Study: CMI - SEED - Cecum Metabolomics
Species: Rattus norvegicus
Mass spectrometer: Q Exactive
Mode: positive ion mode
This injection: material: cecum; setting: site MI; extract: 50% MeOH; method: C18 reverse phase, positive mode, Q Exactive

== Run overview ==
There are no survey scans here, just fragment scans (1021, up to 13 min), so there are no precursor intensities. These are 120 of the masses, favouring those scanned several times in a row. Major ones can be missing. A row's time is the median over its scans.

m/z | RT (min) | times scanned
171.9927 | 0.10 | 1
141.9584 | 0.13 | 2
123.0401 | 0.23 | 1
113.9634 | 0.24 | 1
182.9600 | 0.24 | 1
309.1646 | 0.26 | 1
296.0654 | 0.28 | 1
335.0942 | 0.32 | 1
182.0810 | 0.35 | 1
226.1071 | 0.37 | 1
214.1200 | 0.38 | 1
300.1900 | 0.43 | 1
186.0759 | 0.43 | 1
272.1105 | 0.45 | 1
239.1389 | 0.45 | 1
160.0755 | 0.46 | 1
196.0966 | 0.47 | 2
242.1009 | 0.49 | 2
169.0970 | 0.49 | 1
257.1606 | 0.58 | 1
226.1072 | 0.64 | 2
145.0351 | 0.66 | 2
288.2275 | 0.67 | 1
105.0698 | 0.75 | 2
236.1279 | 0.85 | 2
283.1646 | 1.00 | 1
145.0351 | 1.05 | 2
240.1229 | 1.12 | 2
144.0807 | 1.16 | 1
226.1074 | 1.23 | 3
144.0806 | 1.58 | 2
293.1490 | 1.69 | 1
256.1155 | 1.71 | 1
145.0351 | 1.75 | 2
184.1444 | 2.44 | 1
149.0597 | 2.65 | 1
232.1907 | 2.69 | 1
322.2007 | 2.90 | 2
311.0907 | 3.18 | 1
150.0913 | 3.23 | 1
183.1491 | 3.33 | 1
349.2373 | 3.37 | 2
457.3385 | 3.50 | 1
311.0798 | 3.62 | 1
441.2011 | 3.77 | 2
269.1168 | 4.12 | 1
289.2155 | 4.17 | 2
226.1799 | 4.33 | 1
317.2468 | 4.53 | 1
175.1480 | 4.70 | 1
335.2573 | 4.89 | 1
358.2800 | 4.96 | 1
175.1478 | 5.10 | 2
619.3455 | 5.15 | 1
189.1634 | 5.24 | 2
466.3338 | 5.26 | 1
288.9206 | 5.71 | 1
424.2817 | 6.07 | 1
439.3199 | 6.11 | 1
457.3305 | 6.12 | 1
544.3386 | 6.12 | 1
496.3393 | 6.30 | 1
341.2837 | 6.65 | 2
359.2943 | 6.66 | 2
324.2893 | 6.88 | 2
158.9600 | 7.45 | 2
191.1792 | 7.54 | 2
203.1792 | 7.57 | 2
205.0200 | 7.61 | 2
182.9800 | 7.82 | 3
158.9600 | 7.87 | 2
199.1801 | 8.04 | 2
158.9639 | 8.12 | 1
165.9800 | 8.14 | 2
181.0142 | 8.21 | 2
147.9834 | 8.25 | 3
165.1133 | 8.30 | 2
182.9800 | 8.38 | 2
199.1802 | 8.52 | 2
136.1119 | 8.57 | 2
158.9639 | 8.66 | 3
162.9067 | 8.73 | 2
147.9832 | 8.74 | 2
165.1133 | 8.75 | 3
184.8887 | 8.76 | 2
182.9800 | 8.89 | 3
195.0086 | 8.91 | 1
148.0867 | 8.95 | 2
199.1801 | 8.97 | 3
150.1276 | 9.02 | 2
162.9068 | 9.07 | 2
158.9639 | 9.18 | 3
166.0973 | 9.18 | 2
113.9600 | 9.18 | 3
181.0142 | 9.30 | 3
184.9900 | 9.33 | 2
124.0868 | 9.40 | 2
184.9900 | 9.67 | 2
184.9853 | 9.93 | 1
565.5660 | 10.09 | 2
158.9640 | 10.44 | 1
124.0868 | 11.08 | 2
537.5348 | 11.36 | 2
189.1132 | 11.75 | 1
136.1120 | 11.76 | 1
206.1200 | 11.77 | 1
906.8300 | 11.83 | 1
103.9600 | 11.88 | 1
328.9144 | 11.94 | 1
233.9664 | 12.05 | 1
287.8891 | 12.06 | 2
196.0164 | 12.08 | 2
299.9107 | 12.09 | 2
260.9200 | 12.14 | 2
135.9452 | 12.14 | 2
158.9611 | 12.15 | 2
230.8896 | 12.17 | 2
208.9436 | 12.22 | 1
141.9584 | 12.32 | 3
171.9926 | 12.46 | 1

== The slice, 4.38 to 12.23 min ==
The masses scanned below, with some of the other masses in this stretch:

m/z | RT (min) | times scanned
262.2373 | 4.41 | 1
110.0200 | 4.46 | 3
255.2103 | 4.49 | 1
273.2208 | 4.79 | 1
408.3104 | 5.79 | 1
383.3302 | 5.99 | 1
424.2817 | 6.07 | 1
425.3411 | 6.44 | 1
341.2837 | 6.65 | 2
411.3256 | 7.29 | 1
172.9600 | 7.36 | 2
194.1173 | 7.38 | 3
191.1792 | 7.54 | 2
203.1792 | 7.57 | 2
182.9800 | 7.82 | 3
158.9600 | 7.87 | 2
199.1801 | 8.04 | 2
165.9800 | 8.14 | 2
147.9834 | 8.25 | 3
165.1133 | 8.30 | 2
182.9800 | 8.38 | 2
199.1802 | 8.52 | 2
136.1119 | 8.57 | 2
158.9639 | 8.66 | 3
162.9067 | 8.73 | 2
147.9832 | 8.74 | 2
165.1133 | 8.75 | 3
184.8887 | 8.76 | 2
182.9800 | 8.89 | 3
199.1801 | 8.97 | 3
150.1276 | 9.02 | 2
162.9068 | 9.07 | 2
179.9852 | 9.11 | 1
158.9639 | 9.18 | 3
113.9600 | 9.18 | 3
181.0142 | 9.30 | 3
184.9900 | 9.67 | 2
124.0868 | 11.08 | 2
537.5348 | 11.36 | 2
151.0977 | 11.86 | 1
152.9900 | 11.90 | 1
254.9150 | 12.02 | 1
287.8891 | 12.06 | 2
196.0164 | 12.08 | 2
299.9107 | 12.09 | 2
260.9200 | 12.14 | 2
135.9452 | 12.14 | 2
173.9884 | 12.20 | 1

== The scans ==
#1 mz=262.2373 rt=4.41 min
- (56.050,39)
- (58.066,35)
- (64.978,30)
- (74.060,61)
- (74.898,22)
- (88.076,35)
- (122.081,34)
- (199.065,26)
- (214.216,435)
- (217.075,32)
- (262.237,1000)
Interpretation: Tentatively N,N-bis(2-hydroxyethyl)decan-1-amine oxide, CCCCCCCCCC[N+]([O-])(CCO)CCO or a related isomer (C14H31NO3, [M+H]+).
Fragment ions:
56.050 = C3H6N+
58.066 = C3H8N+
74.060 = C3H8NO+
88.076 = C4H10NO+
122.081 = C4H12NO3+
214.216 = C13H28NO+
262.237 = precursor

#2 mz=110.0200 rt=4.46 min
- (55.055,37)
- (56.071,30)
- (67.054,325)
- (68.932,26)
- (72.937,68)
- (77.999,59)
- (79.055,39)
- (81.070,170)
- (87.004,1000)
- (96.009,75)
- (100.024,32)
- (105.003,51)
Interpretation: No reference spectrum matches. No confident formula.

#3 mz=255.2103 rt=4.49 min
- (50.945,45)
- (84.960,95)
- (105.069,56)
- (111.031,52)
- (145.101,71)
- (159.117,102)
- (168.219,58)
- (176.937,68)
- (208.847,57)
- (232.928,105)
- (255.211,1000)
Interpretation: Composition C19H27+; not identified further. This scan alone may not settle the call.

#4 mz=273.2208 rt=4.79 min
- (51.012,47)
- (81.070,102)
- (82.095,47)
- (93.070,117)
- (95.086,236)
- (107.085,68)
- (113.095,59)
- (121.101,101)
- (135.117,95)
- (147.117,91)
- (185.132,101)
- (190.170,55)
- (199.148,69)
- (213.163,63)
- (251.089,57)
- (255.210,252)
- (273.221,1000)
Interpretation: Composition C19H29O+; not identified further. Likely class: Steroids and steroid derivatives.
Fragment ions:
81.070 = C6H9+
93.070 = C7H9+
95.086 = C7H11+
107.085 = C8H11+
113.095 = C7H13O+
121.101 = C9H13+
135.117 = C10H15+
147.117 = C11H15+
185.132 = C14H17+
199.148 = C15H19+
213.163 = C16H21+
255.210 = C19H27+
273.221 = precursor

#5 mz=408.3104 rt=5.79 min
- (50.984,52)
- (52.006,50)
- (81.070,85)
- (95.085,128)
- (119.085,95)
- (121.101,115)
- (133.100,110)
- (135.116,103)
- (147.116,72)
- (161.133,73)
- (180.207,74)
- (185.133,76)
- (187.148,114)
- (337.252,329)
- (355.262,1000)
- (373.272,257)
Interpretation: Composition C24H42NO4+; not identified further.
Fragment ions:
81.070 = C6H9+
95.085 = C7H11+
119.085 = C9H11+
121.101 = C9H13+
133.100 = C10H13+
135.116 = C10H15+
147.116 = C11H15+
161.133 = C12H17+
185.133 = C14H17+
187.148 = C14H19+
337.252 = C24H33O+
355.262 = C24H35O2+
373.272 = C24H37O3+

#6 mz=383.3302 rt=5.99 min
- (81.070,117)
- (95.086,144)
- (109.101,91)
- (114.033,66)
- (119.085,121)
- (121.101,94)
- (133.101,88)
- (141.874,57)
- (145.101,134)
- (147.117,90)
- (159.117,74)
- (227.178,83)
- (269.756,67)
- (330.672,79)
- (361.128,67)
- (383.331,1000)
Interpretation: Composition C27H43O+; not identified further. Likely class: Steroids and steroid derivatives.
Structure candidates, most likely first:
cholest-5-ene-3beta,7alpha,26-triol, CC(CO)CCCC(C)C1CCC2C3C(O)C=C4CC(O)CCC4(C)C3CCC12C as [M+H-2H2O]+ (0.23)
7alpha,12alpha-dihydroxy-5beta-cholestan-3-one, CC(C)CCCC(C)C1CCC2C3C(O)CC4CC(=O)CCC4(C)C3CC(O)C12C as [M+H-2H2O]+ (0.04)
20,22-dihydroxycholesterol, CC(C)CCC(O)C(C)(O)C1CCC2C3CC=C4CC(O)CCC4(C)C3CCC21C as [M+H-2H2O]+ (0.04)
alfacalcidol, C=C1C(=CC=C2CCCC3(C)C2CCC3C(C)CCCC(C)C)CC(O)CC1O as [M+H-H2O]+ (0.03)
other (0.66)
Fragment ions:
81.070 = C6H9+
95.086 = C7H11+
109.101 = C8H13+
119.085 = C9H11+
121.101 = C9H13+
133.101 = C10H13+
145.101 = C11H13+
147.117 = C11H15+
159.117 = C12H15+
383.331 = precursor

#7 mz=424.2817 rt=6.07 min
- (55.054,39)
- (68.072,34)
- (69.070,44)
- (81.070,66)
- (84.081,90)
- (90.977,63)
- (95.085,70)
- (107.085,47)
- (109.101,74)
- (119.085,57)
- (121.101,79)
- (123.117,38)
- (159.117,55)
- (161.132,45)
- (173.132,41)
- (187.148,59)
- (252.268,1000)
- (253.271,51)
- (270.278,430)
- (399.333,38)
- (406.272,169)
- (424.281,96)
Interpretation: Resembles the [M+H]+ spectrum of LPE O-16:1 (m/z 438.2979); the precursor differs by -CH2. (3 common, 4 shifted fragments) Likely C20H42NO6P, observed as [M+H]+. The scaffold is a hypothesis.
Fragment ions:
69.070 = C5H9+
81.070 = C6H9+
84.081 = C5H10N+
95.085 = C7H11+
252.268 = C17H34N+
270.278 = C17H36NO+
406.272 = C20H41NO5P+
424.281 = precursor

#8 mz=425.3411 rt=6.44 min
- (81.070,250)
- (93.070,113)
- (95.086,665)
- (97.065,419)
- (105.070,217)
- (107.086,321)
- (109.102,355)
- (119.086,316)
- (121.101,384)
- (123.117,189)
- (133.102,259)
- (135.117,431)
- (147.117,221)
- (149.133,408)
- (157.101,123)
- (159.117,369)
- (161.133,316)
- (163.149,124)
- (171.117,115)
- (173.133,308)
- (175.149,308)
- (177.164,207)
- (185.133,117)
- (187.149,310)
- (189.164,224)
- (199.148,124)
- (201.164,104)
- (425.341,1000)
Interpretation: Composition C29H45O2+; not identified further.
Fragment ions:
81.070 = C6H9+
93.070 = C7H9+
95.086 = C7H11+
97.065 = C6H9O+
105.070 = C8H9+
107.086 = C8H11+
109.102 = C8H13+
119.086 = C9H11+
121.101 = C9H13+
123.117 = C9H15+
133.102 = C10H13+
135.117 = C10H15+
147.117 = C11H15+
149.133 = C11H17+
157.101 = C12H13+
159.117 = C12H15+
163.149 = C12H19+
171.117 = C13H15+
173.133 = C13H17+
175.149 = C13H19+
177.164 = C13H21+
185.133 = C14H17+
187.149 = C14H19+
189.164 = C14H21+
199.148 = C15H19+
201.164 = C15H21+
425.341 = precursor

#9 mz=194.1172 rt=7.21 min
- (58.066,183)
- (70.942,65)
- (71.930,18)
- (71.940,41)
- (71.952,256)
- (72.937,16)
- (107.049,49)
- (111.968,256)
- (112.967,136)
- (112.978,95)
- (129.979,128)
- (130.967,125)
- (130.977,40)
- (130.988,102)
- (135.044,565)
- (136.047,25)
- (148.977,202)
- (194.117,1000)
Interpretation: Likely formula C11H16NO2 ([M]+, ion C11H16NO2+).

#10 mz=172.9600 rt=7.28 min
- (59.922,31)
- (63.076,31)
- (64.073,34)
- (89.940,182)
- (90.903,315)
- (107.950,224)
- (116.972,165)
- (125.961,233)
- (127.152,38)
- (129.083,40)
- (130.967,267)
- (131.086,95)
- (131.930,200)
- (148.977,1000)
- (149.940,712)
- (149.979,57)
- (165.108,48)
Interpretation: Reads as inorganic or metal-containing ion.

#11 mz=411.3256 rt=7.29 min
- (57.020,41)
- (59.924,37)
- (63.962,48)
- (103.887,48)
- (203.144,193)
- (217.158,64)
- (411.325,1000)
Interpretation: Ion formula probably C28H43O2+.
Structure candidates for C28H42O2 [M+H]+, most likely first:
COC1CC2C3Cc4oc(CCC(C)C)c(C)c4C3(C)CCC2C2(C)CCC3CC312 (0.11)
other (0.89)
Fragment ions:
203.144 = C14H19O+
217.158 = C15H21O+
411.325 = precursor

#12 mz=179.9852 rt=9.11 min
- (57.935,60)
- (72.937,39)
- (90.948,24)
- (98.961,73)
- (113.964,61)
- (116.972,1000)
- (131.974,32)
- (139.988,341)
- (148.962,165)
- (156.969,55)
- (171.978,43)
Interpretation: Likely iron adduct ion: FeC5H6N3O+.

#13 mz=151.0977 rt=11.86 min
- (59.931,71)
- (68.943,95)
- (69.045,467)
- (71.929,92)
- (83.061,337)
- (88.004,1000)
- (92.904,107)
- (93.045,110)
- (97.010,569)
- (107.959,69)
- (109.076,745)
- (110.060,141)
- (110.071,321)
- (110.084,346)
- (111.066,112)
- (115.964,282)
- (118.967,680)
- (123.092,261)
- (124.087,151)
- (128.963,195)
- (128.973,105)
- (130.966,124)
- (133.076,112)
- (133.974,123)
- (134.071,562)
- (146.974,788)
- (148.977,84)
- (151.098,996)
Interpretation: Ion formula probably C7H11N4+.

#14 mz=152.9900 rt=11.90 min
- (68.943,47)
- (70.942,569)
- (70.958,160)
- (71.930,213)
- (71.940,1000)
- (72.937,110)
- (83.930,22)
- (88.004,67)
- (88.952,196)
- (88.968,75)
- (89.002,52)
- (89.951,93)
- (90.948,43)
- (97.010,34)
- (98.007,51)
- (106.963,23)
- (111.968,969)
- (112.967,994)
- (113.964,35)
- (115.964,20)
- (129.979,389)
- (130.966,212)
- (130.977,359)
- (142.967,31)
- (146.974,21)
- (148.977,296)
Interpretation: Reads as inorganic or metal-containing ion.

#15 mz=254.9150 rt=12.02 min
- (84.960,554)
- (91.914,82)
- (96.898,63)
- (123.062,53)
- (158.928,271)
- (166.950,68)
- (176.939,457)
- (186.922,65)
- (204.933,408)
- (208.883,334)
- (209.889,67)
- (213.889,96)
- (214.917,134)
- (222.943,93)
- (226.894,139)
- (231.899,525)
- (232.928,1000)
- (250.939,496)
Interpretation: Reads as inorganic or metal-containing ion.

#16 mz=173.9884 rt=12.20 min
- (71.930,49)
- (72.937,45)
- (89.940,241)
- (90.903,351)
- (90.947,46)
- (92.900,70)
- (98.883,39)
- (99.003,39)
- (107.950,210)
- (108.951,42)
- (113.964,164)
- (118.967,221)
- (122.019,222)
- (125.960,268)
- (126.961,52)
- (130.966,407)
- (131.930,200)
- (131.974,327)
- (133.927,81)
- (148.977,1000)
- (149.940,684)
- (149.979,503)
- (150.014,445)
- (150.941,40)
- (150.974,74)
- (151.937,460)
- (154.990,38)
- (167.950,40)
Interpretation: Reads as inorganic or metal-containing ion.

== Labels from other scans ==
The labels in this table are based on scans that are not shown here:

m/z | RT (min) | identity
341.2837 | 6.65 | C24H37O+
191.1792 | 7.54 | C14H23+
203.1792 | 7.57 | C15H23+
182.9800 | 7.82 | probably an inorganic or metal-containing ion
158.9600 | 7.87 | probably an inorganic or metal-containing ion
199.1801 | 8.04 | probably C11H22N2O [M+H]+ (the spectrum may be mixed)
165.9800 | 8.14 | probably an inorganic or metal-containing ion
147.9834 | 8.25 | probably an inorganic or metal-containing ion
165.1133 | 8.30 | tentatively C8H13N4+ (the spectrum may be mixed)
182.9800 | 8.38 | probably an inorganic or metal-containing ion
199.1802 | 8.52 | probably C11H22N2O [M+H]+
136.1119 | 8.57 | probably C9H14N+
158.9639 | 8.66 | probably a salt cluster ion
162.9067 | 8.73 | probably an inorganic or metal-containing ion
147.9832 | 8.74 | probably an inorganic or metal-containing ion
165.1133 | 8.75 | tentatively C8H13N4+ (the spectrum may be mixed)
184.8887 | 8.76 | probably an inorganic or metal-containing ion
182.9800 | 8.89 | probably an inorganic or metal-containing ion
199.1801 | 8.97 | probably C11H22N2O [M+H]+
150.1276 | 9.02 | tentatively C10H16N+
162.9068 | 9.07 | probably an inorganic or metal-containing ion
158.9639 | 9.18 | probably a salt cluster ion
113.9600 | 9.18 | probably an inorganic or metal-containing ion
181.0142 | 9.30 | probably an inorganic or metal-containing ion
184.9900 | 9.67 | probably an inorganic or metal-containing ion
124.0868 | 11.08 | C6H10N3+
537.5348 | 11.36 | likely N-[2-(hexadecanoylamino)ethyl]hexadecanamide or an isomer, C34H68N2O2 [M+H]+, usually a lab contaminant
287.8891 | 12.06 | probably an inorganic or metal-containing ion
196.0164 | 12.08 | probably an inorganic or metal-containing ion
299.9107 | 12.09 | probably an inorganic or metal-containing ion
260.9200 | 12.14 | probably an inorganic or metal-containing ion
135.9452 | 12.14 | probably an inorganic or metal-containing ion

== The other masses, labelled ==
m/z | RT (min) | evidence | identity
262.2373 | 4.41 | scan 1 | tentatively N,N-bis(2-hydroxyethyl)decan-1-amine oxide or an isomer, C14H31NO3 [M+H]+, usually a lab contaminant
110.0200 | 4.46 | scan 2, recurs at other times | unknown (perhaps background, or a peak's tail)
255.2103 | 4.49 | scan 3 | probably C19H27+
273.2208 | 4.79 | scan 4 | C19H29O+
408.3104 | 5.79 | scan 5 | C24H42NO4+
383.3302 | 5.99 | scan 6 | C27H43O+
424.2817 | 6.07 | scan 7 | probably C20H42NO6P [M+H]+
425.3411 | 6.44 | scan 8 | C29H45O2+
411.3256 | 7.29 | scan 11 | tentatively C28H43O2+
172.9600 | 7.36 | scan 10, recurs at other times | probably an inorganic or metal-containing ion (perhaps background, or a peak's tail)
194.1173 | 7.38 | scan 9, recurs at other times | probably C11H16NO2 [M]+ (perhaps background, or a peak's tail)
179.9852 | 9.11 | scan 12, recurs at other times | probably an iron adduct ion (perhaps background, or a peak's tail)
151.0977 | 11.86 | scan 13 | tentatively C7H11N4+
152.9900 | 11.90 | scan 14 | probably an inorganic or metal-containing ion
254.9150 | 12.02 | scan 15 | probably an inorganic or metal-containing ion
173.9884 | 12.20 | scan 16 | probably an inorganic or metal-containing ion